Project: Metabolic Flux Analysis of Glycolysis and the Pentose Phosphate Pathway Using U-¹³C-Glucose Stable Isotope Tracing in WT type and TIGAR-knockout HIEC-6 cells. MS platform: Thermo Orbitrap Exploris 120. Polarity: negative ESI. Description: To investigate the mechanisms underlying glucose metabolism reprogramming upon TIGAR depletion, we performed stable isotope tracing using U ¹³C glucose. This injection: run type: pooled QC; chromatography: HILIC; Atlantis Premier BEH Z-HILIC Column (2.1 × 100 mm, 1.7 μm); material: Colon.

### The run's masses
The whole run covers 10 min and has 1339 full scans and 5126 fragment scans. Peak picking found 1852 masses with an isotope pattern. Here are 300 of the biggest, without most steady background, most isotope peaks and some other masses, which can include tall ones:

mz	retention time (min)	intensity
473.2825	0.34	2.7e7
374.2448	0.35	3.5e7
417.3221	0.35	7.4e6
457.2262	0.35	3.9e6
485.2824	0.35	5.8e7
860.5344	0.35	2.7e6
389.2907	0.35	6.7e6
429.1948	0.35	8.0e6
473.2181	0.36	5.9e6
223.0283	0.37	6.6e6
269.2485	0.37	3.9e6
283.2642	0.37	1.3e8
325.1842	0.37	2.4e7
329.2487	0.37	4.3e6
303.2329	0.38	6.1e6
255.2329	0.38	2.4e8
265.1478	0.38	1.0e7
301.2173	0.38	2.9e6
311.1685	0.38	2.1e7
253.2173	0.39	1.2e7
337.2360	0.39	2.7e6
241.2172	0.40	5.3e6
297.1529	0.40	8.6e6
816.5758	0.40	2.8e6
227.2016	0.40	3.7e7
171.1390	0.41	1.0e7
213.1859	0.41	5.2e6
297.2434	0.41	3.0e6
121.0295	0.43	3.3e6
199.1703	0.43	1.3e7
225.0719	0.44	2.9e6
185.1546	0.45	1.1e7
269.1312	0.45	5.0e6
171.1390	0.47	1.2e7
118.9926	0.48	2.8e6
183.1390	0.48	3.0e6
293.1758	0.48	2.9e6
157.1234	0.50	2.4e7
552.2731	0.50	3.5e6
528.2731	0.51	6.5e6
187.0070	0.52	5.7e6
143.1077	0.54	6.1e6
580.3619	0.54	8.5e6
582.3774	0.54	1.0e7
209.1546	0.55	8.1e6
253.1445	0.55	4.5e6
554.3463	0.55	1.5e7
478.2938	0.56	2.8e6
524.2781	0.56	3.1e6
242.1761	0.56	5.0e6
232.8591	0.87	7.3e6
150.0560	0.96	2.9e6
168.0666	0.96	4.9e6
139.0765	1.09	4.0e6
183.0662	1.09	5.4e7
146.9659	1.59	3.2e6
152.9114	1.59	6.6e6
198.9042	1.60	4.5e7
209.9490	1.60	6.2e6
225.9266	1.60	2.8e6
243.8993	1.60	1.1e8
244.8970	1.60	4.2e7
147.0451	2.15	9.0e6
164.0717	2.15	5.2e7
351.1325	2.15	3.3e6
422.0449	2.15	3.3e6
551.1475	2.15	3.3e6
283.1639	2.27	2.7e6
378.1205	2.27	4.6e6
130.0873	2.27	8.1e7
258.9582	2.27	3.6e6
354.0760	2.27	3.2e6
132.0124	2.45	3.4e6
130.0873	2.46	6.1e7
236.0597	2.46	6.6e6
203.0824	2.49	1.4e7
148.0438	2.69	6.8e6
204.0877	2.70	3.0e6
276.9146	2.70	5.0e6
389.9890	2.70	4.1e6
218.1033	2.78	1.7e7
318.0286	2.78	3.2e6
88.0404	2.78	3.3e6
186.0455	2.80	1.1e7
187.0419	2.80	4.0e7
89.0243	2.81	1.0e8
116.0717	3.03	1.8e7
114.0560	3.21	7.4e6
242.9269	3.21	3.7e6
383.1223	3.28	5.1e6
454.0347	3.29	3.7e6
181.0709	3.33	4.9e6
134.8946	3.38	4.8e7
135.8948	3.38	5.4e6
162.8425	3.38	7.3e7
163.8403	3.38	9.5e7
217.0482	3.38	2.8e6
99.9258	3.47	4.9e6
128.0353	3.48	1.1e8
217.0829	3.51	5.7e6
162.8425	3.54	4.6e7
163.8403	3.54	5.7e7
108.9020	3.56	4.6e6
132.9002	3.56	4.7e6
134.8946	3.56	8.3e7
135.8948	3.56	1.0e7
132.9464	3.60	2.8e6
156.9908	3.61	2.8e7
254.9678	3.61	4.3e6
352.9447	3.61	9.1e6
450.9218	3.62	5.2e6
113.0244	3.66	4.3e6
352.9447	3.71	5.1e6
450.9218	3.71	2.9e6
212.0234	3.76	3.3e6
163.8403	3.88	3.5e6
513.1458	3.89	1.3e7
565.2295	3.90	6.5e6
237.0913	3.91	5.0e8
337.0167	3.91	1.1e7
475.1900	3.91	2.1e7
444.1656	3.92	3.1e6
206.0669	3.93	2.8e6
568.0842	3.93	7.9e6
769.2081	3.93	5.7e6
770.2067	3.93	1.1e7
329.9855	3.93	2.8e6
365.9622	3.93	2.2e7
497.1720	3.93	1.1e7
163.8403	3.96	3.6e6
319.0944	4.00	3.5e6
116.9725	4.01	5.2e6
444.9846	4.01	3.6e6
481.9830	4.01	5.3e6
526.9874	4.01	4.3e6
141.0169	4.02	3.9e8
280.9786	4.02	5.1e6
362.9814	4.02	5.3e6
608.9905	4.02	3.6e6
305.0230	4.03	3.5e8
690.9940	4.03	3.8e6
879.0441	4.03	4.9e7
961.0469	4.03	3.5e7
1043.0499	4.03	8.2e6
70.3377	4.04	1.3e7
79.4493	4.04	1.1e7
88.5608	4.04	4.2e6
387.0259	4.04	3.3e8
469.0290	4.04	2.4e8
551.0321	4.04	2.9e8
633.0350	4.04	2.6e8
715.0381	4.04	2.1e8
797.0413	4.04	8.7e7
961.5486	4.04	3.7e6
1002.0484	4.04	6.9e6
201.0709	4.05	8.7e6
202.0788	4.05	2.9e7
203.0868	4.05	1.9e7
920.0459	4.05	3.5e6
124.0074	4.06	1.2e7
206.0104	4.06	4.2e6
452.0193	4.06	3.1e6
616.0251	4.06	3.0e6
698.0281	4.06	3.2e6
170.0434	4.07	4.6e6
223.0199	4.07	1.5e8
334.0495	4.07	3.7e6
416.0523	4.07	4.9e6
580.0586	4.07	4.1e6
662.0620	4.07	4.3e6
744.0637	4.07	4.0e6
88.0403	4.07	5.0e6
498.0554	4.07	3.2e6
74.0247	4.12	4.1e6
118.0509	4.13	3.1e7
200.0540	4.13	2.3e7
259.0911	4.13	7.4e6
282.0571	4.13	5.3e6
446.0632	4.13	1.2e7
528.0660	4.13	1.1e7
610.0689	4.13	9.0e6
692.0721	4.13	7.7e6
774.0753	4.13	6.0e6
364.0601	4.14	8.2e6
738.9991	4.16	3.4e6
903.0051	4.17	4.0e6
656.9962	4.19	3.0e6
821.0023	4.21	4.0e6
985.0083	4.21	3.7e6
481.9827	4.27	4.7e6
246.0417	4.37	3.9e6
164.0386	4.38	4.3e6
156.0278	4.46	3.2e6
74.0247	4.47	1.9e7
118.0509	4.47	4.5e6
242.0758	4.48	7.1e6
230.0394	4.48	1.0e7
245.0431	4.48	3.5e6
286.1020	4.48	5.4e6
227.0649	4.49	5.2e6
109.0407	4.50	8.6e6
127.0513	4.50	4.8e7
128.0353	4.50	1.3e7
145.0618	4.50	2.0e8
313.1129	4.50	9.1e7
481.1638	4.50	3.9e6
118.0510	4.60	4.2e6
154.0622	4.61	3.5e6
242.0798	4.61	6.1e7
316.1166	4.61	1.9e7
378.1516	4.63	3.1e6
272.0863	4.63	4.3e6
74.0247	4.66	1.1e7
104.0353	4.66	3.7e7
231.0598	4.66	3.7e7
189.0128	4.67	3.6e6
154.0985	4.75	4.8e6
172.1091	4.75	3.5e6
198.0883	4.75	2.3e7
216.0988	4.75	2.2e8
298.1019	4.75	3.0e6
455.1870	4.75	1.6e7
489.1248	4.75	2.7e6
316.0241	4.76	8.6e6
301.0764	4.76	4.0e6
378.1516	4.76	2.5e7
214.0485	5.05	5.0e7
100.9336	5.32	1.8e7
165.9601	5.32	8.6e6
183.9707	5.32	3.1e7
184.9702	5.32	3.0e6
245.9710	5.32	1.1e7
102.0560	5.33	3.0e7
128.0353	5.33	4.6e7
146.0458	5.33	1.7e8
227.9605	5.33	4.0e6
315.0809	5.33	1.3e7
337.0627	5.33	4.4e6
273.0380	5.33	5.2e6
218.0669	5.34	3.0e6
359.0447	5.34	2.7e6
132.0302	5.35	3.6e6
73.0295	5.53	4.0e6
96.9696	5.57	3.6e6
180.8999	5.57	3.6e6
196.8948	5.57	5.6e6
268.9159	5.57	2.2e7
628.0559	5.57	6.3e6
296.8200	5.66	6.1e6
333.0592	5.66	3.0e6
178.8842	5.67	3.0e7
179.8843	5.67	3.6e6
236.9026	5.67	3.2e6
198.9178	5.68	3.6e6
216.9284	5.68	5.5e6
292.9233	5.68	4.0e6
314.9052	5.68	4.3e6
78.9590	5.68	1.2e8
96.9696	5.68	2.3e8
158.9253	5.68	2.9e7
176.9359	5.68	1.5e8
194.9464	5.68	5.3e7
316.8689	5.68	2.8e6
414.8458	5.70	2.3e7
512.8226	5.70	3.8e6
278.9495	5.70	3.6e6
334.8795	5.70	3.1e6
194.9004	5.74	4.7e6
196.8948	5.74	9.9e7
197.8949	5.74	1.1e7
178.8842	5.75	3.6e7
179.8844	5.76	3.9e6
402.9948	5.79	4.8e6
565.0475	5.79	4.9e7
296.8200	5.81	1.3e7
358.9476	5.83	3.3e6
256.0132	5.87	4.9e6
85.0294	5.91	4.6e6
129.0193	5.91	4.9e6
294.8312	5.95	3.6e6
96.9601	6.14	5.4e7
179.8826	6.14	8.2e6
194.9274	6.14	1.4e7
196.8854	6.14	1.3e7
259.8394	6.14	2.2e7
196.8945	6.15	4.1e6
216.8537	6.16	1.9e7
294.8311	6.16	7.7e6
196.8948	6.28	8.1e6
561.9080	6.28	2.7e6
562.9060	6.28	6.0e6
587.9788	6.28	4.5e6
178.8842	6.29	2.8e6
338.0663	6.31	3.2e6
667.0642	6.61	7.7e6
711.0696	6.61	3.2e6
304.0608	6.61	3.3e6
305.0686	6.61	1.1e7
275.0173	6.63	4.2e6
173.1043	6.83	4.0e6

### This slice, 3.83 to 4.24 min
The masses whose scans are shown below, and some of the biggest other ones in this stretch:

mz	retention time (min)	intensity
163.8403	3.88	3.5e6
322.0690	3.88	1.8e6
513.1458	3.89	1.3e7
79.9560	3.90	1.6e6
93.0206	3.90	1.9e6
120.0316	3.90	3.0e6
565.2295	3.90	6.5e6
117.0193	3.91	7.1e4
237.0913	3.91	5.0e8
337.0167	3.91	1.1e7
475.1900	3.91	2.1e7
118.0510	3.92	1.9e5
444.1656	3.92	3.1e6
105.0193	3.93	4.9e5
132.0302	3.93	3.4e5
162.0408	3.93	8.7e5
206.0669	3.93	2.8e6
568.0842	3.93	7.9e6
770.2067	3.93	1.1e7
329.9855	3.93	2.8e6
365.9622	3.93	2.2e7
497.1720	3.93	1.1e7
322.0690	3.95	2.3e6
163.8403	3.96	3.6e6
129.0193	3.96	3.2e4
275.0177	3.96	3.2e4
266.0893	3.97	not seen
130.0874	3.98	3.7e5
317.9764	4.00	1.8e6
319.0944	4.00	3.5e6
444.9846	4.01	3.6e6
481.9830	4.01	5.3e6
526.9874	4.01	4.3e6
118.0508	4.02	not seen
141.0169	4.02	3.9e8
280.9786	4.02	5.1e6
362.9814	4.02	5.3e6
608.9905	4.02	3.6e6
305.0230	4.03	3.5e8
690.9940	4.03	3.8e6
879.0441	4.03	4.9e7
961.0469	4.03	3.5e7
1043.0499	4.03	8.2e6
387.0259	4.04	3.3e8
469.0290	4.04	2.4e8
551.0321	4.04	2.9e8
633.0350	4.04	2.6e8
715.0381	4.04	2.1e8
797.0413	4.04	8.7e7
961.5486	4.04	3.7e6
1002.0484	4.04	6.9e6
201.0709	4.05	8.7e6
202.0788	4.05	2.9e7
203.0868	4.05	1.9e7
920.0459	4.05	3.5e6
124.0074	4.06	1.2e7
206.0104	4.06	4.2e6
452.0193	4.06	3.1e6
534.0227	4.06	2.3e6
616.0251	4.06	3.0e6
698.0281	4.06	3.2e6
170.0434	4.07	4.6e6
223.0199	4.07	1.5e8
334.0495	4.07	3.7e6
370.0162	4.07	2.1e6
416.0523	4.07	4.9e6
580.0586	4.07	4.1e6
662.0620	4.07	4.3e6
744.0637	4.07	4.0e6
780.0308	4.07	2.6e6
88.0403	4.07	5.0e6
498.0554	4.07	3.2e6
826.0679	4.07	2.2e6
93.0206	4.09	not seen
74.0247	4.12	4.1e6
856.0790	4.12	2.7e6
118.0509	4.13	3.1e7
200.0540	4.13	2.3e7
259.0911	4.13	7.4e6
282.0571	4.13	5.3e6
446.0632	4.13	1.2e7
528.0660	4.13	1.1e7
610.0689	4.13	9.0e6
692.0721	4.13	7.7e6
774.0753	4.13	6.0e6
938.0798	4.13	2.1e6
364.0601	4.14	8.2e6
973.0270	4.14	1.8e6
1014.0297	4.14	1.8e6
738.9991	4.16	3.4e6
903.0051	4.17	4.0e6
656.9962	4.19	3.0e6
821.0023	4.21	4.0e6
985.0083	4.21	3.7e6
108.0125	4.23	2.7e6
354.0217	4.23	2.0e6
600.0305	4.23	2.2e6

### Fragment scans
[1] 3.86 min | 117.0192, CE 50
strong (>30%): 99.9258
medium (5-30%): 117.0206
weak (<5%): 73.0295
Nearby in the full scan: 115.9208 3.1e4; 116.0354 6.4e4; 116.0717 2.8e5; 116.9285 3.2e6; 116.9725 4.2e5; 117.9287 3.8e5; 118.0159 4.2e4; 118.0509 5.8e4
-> The ion is C4H5O4-. The spectrum may be mixed.

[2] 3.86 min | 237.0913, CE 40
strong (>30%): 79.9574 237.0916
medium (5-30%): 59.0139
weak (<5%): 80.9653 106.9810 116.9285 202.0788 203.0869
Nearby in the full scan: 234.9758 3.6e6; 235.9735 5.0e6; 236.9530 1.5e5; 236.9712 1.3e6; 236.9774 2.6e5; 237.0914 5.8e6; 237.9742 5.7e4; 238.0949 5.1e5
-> Likely 4-(2-Hydroxyethyl)-1-piperazineethanesulfonic acid, O=S(=O)(O)CCN1CCN(CCO)CC1 (C8H18N2O4S, [M-H]-).
Peaks:
- 237.0916 C8H17N2O4S- precursor
- 106.9810 C2H3O3S-
- 80.9653 HO3S-
- 59.0139 C2H3O2-
Chance of each structure for C8H18N2O4S [M-H]-:
- 4-(2-Hydroxyethyl)-1-piperazineethanesulfonic acid, O=S(=O)(O)CCN1CCN(CCO)CC1: 0.88
- other: 0.12

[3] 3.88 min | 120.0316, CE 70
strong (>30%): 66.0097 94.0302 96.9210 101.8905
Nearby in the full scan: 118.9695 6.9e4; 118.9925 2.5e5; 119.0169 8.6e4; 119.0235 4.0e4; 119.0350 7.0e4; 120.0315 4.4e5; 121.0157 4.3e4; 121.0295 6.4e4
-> The ion is C4H2N5-. Some main peaks are unassigned, so the spectrum may be mixed.

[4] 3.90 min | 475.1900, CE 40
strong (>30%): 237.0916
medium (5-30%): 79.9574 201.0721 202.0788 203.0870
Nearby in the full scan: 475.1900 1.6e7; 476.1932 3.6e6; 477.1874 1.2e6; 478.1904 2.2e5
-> Elutes with scan 2, and the two masses fit one molecule, C8H18N2O4S, as [M-H]- there and [2M-H]- here. So this ion is probably C16H35N4O8S2-.

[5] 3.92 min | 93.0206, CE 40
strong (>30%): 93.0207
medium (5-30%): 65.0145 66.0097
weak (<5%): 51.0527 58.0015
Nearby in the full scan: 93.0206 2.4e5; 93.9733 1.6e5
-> Likely formula C3H2N4 ([M-H]-, ion C3HN4-).

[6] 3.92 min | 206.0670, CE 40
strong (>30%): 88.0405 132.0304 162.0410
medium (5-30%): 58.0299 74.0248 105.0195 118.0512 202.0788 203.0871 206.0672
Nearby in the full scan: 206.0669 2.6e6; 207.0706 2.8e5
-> The ion is C7H12NO6-.
Peaks:
- 206.0672 C7H12NO6- precursor
- 162.0410 C5H8NO5- loss of C2H4O
- 132.0304 C4H6NO4- loss of C3H6O2
- 118.0512 C4H8NO3- loss of C3H4O3
- 105.0195 C3H5O4-
- 88.0405 C3H6NO2-
- 74.0248 C2H4NO2-
- 58.0299 C2H4NO-

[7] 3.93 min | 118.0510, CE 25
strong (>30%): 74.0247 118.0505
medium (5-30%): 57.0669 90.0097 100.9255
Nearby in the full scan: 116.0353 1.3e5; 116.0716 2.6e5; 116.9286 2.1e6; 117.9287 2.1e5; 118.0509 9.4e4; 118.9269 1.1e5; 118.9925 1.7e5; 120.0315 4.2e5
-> Likely formula C4H9NO3 ([M-H]-, ion C4H8NO3-).
Peaks:
- 118.0505 C4H8NO3- precursor
- 74.0247 C2H4NO2- loss of C2H4O
Chance of each structure for C4H9NO3 [M-H]-:
- threonine, CC(O)C(N)C(=O)O: 0.08
- O-methylserine, COCC(N)C(=O)O: 0.05
- other: 0.87

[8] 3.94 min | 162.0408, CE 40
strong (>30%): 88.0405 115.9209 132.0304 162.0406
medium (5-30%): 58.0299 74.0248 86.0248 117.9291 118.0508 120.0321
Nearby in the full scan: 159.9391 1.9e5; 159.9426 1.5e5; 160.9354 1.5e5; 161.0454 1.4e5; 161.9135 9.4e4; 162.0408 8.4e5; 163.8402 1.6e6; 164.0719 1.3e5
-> Comes out with scan 6, which has this ion among its fragments, so it may be a piece formed before the scan. Going by this scan only: Likely formula C5H9NO5 ([M-H]-, ion C5H8NO5-). Likely class: Carboxylic acids and derivatives.
Peaks:
- 162.0406 C5H8NO5- precursor
- 132.0304 C4H6NO4- loss of CH2O
- 118.0508 C4H8NO3- loss of CO2
- 88.0405 C3H6NO2- loss of C2H2O3
- 86.0248 C3H4NO2- loss of C2H4O3
- 74.0248 C2H4NO2- loss of C3H4O3
- 58.0299 C2H4NO-
Chance of each structure for C5H9NO5 [M-H]-:
- 2-(2,3-dihydroxypropanoylamino)acetic acid, O=C(O)CNC(=O)C(O)CO (in silico): 0.20
- other: 0.80

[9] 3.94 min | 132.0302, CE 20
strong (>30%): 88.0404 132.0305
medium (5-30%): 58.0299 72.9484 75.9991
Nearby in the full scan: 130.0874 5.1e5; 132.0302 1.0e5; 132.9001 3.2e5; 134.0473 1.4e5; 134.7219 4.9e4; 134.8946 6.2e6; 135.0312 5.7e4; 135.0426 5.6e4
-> Comes out with scan 8, which has this ion among its fragments, so it may be a piece broken off in the ion source. Without that clue: The ion is C4H6NO4-.
Peaks:
- 132.0305 C4H6NO4- precursor
- 88.0404 C3H6NO2- loss of CO2
- 58.0299 C2H4NO- loss of C2H2O3

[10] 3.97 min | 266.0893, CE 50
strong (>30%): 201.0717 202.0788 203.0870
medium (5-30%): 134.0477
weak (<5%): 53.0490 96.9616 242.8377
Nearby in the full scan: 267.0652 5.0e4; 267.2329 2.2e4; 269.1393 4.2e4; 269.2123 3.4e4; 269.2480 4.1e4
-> Ion formula probably C10H12N5O4-. Some main peaks are unassigned, so the spectrum may be mixed.

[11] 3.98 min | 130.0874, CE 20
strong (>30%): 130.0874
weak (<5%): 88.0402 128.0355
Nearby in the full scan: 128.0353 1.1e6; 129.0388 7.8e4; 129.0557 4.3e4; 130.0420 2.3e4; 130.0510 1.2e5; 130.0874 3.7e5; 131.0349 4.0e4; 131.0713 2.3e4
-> The ion is C6H12NO2-.

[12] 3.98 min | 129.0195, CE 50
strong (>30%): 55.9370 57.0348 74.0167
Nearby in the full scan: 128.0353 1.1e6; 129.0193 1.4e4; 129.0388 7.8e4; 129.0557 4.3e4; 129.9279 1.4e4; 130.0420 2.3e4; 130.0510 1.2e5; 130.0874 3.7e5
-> Likely formula C5H6O4 ([M-H]-, ion C5H5O4-). The spectrum may be mixed.

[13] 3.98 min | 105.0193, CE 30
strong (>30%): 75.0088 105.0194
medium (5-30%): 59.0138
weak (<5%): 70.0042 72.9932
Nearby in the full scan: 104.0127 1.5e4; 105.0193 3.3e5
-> The ion is C3H5O4-. Likely class: Organooxygen compounds.
Peaks:
- 105.0194 C3H5O4- precursor
- 75.0088 C2H3O3- loss of CH2O
- 72.9932 C2HO3- loss of CH4O
- 59.0138 C2H3O2- loss of CH2O2

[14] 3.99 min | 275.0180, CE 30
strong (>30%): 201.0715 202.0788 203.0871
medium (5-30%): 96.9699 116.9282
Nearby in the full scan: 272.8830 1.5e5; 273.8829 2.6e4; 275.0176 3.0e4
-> The ion is C6H12O10P-. Some main peaks are unassigned, so the spectrum may be mixed.

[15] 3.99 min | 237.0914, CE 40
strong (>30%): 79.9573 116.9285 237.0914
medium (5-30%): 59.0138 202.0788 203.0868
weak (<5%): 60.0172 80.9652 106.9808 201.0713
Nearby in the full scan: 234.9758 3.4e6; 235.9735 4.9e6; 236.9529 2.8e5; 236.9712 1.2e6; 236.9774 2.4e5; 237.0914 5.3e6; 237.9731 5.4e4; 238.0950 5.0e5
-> Likely 4-(2-Hydroxyethyl)-1-piperazineethanesulfonic acid, O=S(=O)(O)CCN1CCN(CCO)CC1 (C8H18N2O4S, [M-H]-). Likely class: Diazinanes. This scan alone may not settle the call.
Peaks:
- 237.0914 C8H17N2O4S- precursor
- 106.9808 C2H3O3S-
- 80.9652 HO3S-
- 59.0138 C2H3O2-
Chance of each structure for C8H18N2O4S [M-H]-:
- 4-(2-Hydroxyethyl)-1-piperazineethanesulfonic acid, O=S(=O)(O)CCN1CCN(CCO)CC1: 0.83
- other: 0.17

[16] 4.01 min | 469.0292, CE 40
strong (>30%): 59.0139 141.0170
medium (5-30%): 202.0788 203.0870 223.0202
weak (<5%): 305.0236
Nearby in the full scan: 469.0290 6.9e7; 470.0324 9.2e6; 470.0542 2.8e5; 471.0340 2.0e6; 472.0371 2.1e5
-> Reads as salt cluster ion (C12H18O12Na5-).

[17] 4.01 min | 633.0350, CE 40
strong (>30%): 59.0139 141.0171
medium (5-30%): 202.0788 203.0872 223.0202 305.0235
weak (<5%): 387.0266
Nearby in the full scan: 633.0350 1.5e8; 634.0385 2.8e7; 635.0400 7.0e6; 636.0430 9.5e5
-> Ion formula probably C16H24N2NaO19P2-. Another ion of the same compound would help confirm this.
Peaks:
- 141.0171 C4H6NaO4-
- 59.0139 C2H3O2-

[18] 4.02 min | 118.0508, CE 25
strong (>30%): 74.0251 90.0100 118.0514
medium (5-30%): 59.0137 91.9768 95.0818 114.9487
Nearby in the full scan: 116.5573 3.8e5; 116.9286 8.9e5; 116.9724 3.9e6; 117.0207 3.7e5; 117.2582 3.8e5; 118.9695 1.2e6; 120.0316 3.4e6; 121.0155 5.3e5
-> Likely formula C4H9NO3 ([M-H]-, ion C4H8NO3-).
Peaks:
- 118.0514 C4H8NO3- precursor
- 74.0251 C2H4NO2- loss of C2H4O
- 59.0137 C2H3O2- loss of C2H5NO

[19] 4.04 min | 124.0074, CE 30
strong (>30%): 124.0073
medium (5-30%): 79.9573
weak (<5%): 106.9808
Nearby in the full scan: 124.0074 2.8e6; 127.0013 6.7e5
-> Best structure, with high confidence: Taurine, NCCS(=O)(=O)O (C2H7NO3S, [M-H]-). Likely class: Organic sulfonic acids and derivatives.
Chance of each structure for C2H7NO3S [M-H]-:
- Taurine, NCCS(=O)(=O)O: 0.97
- other: 0.03

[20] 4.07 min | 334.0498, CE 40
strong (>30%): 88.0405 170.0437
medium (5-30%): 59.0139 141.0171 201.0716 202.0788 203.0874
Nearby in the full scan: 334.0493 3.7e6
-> Fragments with one fitting formula: 88.0405 C3H6NO2-, 59.0139 C2H3O2-.

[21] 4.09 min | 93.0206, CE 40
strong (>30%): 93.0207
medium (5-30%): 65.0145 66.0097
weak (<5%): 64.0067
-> Likely formula C3H2N4 ([M-H]-, ion C3HN4-).

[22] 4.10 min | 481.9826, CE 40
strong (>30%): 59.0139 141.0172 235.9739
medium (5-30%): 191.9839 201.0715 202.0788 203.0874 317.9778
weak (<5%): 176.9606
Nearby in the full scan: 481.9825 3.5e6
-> Reads as salt cluster ion (C10H17NO12PNa3K-).

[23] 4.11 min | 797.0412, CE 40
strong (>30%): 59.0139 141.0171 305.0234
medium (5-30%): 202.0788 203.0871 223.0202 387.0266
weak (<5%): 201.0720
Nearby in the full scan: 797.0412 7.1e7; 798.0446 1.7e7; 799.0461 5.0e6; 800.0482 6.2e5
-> Reads as salt cluster ion (C20H30O20Na9-).

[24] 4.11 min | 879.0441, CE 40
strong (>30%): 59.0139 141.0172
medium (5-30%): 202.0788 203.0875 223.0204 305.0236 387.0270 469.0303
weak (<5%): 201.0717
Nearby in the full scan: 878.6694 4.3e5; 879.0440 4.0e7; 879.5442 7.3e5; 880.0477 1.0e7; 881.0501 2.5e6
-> Reads as salt cluster ion (C22H33O22Na10-).

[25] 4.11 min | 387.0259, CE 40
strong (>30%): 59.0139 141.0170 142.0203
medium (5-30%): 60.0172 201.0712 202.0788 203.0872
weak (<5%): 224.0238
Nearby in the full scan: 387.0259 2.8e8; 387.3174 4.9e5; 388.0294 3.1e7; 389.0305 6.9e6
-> Reads as salt cluster ion (C10H15O10Na4-).

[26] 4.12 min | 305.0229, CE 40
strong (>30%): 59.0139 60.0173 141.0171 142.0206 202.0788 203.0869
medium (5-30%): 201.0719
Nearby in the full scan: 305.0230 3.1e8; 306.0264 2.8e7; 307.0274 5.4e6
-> Comes out with scan 17, whose fragments include this mass, so it may be a piece broken off in the ion source. From this scan alone: Reads as salt cluster ion (C8H12O8Na3-).

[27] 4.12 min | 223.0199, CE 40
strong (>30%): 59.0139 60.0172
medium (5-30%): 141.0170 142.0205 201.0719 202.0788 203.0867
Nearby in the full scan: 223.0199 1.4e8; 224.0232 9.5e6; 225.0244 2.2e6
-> Elutes with scan 17, which has this ion among its fragments, so it may be a piece broken off in the ion source. From this scan alone: Reads as salt cluster ion (C6H9O6Na2-). This scan alone may not settle the call.

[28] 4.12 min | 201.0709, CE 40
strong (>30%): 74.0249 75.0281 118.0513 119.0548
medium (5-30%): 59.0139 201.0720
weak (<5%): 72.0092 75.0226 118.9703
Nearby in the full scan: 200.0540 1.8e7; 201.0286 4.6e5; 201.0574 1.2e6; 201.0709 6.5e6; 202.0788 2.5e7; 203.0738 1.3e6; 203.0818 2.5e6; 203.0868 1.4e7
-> Fragments with one fitting formula: 74.0249 C2H4NO2-, 59.0139 C2H3O2-. Possible markers: 74.0249 (glycinate).

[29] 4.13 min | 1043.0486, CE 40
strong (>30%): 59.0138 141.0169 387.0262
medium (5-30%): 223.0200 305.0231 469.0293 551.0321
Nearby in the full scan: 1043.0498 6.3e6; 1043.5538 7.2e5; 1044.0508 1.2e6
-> Reads as salt cluster ion (C26H39O26Na12-).

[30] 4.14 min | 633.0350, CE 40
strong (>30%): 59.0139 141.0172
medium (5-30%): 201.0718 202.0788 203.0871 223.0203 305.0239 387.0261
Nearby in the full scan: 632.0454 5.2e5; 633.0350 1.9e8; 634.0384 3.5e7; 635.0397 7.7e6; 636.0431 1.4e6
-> Ion formula probably C16H24N2NaO19P2-. Another ion of the same compound would help confirm this.
Peaks:
- 305.0239 C7H10N2NaO10-
- 141.0172 C4H6NaO4-
- 59.0139 C2H3O2-

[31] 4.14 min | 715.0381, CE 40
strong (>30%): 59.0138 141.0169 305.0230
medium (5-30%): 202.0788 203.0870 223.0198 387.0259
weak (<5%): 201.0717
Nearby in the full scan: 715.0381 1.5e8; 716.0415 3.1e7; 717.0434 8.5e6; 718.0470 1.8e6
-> Reads as salt cluster ion (C18H27O18Na8-).

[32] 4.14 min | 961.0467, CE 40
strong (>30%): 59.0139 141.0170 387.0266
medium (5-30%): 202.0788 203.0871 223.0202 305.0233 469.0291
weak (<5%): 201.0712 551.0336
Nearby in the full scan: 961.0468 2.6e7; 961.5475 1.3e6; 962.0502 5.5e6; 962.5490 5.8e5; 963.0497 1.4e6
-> Reads as salt cluster ion (C24H36O24Na11-).

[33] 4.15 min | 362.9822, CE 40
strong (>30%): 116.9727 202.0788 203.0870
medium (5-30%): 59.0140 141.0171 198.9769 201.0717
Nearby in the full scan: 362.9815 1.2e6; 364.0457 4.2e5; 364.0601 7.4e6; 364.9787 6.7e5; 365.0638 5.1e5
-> Reads as salt cluster ion (C8H12O8ClNa4-).

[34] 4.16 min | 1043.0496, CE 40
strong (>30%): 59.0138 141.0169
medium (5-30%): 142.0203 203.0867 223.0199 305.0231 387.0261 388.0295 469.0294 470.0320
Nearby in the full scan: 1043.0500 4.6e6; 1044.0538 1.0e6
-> Reads as salt cluster ion (C26H39O26Na12-).

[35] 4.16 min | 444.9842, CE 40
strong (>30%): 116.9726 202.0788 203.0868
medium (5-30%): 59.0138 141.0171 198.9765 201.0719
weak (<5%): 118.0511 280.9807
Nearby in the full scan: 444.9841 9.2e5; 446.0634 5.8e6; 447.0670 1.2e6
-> Reads as salt cluster ion (C10H15O10ClNa5-).

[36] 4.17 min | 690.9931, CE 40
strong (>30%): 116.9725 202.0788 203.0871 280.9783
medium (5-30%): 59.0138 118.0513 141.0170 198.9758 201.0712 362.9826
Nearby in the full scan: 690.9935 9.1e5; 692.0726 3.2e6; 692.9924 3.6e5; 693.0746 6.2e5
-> Reads as salt cluster ion (C16H24O16ClNa8-).

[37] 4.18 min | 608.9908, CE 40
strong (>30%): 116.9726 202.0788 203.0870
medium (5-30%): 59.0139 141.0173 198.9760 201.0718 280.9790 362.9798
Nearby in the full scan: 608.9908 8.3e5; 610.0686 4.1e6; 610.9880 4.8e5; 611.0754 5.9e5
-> Reads as salt cluster ion (C14H21O14ClNa7-).

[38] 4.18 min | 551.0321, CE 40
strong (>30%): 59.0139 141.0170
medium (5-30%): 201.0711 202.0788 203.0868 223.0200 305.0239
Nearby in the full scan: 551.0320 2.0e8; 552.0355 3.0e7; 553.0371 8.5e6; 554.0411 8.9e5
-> Reads as salt cluster ion (C14H21O14Na6-).

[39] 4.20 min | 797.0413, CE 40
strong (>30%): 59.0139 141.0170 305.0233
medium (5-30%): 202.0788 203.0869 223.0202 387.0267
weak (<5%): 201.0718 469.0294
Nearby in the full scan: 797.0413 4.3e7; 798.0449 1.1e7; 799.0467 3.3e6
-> Reads as salt cluster ion (C20H30O20Na9-).

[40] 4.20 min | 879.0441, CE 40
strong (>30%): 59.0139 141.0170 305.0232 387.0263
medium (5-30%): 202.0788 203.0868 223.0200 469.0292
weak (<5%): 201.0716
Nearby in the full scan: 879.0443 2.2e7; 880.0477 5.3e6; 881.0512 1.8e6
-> Reads as salt cluster ion (C22H33O22Na10-).

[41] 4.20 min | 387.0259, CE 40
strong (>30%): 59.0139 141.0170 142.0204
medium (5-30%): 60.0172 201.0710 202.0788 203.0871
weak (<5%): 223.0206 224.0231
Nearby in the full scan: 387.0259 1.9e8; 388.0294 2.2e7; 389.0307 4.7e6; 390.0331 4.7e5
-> Reads as salt cluster ion (C10H15O10Na4-).

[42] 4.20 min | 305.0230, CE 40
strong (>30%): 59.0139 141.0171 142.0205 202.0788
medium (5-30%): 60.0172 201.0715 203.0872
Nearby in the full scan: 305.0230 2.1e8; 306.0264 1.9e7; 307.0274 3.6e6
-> Appears at about the same time as scan 17, whose fragments include this mass, so it may be a piece formed before the scan. Going by this scan only: Reads as salt cluster ion (C8H12O8Na3-).

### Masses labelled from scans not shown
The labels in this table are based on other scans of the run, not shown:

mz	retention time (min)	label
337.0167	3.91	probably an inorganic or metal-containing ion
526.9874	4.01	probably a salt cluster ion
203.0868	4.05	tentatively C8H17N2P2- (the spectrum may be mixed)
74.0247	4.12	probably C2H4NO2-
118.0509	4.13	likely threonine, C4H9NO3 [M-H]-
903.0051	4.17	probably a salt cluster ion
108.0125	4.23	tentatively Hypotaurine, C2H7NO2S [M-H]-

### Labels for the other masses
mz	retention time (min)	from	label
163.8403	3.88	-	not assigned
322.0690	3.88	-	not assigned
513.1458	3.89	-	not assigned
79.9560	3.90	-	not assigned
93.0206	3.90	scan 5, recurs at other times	probably C3H2N4 [M-H]- (perhaps background, or a peak's tail)
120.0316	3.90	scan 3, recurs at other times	probably C4H2N5- (the spectrum may be mixed) (perhaps background, or a peak's tail)
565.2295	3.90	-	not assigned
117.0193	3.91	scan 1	probably C4H5O4- (the spectrum may be mixed)
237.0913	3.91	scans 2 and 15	likely 4-(2-Hydroxyethyl)-1-piperazineethanesulfonic acid, C8H18N2O4S [M-H]-, usually a lab contaminant
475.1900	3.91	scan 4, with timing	probably [2M-H]- of the molecule that gives 237.0913 (C8H18N2O4S), usually a lab contaminant
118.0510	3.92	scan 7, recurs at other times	probably C4H9NO3 [M-H]- (perhaps background, or a peak's tail)
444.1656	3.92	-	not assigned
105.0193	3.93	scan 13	C3H5O4-
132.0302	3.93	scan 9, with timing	C4H6NO4-, probably an in-source fragment of the molecule that gives 162.0408 (C5H9NO5)
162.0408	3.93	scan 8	probably C5H9NO5 [M-H]-
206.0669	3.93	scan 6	C7H12NO6-
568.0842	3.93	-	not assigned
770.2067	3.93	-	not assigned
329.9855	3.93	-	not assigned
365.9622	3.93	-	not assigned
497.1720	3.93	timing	probably [2M+Na-2H]- of the molecule that gives 237.0913 (C8H18N2O4S), usually a lab contaminant
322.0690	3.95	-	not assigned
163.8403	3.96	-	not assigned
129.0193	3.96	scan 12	probably C5H6O4 [M-H]- (the spectrum may be mixed)
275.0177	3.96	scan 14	probably C6H12O10P- (the spectrum may be mixed)
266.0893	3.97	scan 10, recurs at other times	tentatively C10H12N5O4- (the spectrum may be mixed) (not in the survey scan, so doubtful) (perhaps background, or a peak's tail)
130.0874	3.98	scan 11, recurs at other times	probably C6H12NO2- (perhaps background, or a peak's tail)
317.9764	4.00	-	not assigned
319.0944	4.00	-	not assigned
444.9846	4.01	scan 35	probably a salt cluster ion
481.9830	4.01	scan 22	probably a salt cluster ion
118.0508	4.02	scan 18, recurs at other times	probably C4H9NO3 [M-H]- (not in the survey scan, so doubtful) (perhaps background, or a peak's tail)
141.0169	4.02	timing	probably an in-source fragment of the molecule that gives 633.0350 (tentatively C16H24N2NaO19P2-)
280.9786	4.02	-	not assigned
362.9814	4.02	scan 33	probably a salt cluster ion
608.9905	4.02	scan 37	probably a salt cluster ion
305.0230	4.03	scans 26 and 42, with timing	probably an in-source fragment of the molecule that gives 633.0350 (tentatively C16H24N2NaO19P2-)
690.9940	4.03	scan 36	probably a salt cluster ion
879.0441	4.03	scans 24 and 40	probably a salt cluster ion
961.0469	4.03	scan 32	probably a salt cluster ion
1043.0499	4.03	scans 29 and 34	probably a salt cluster ion
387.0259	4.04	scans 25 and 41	probably a salt cluster ion
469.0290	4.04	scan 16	probably a salt cluster ion
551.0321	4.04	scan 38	probably a salt cluster ion
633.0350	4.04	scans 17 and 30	tentatively C16H24N2NaO19P2-
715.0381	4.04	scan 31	probably a salt cluster ion
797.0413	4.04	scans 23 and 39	probably a salt cluster ion
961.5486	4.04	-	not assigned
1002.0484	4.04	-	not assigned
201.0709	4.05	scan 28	not assigned
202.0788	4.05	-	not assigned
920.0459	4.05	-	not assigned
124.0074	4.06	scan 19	Taurine, C2H7NO3S [M-H]-
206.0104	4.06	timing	probably [M-H+CH3COONa]- of the molecule that gives 124.0074 (Taurine)
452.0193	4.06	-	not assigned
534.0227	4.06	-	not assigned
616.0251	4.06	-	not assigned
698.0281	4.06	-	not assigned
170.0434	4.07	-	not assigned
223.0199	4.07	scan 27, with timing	probably an in-source fragment of the molecule that gives 633.0350 (tentatively C16H24N2NaO19P2-)
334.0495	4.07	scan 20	not assigned
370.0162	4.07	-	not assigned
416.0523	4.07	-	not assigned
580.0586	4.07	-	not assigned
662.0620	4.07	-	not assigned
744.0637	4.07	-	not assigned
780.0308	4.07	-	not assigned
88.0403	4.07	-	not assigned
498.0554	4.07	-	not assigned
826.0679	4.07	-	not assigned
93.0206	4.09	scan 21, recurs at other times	probably C3H2N4 [M-H]- (not in the survey scan, so doubtful) (perhaps background, or a peak's tail)
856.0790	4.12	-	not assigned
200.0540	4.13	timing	probably [M-H+CH3COONa]- of the molecule that gives 118.0509 (likely threonine)
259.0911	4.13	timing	probably [2M+Na-2H]- of the molecule that gives 118.0509 (likely threonine)
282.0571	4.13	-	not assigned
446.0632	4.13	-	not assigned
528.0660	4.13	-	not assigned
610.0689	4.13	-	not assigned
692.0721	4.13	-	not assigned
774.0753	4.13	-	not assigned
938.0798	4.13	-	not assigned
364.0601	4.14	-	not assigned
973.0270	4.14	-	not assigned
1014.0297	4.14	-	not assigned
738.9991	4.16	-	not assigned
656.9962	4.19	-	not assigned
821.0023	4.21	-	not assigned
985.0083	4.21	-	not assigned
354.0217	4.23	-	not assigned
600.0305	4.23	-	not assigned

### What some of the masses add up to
- At 3.91 min, 3 masses probably come from one molecule, likely 4-(2-Hydroxyethyl)-1-piperazineethanesulfonic acid (C8H18N2O4S), usually a lab contaminant: 237.0913 [M-H]-, 475.1900 [2M-H]- and 497.1720 [2M+Na-2H]-.
- At 3.93 min, 2 masses probably come from one molecule, C5H9NO5: 162.0408 [M-H]- and 132.0302 fragment.
- At 4.06 min, 2 masses probably come from one molecule, Taurine (C2H7NO3S): 124.0074 [M-H]- and 206.0104 [M-H+CH3COONa]-.
- At 4.13 min, 3 masses probably come from one molecule, likely threonine (C4H9NO3): 118.0509 [M-H]-, 200.0540 [M-H+CH3COONa]- and 259.0911 [2M+Na-2H]-.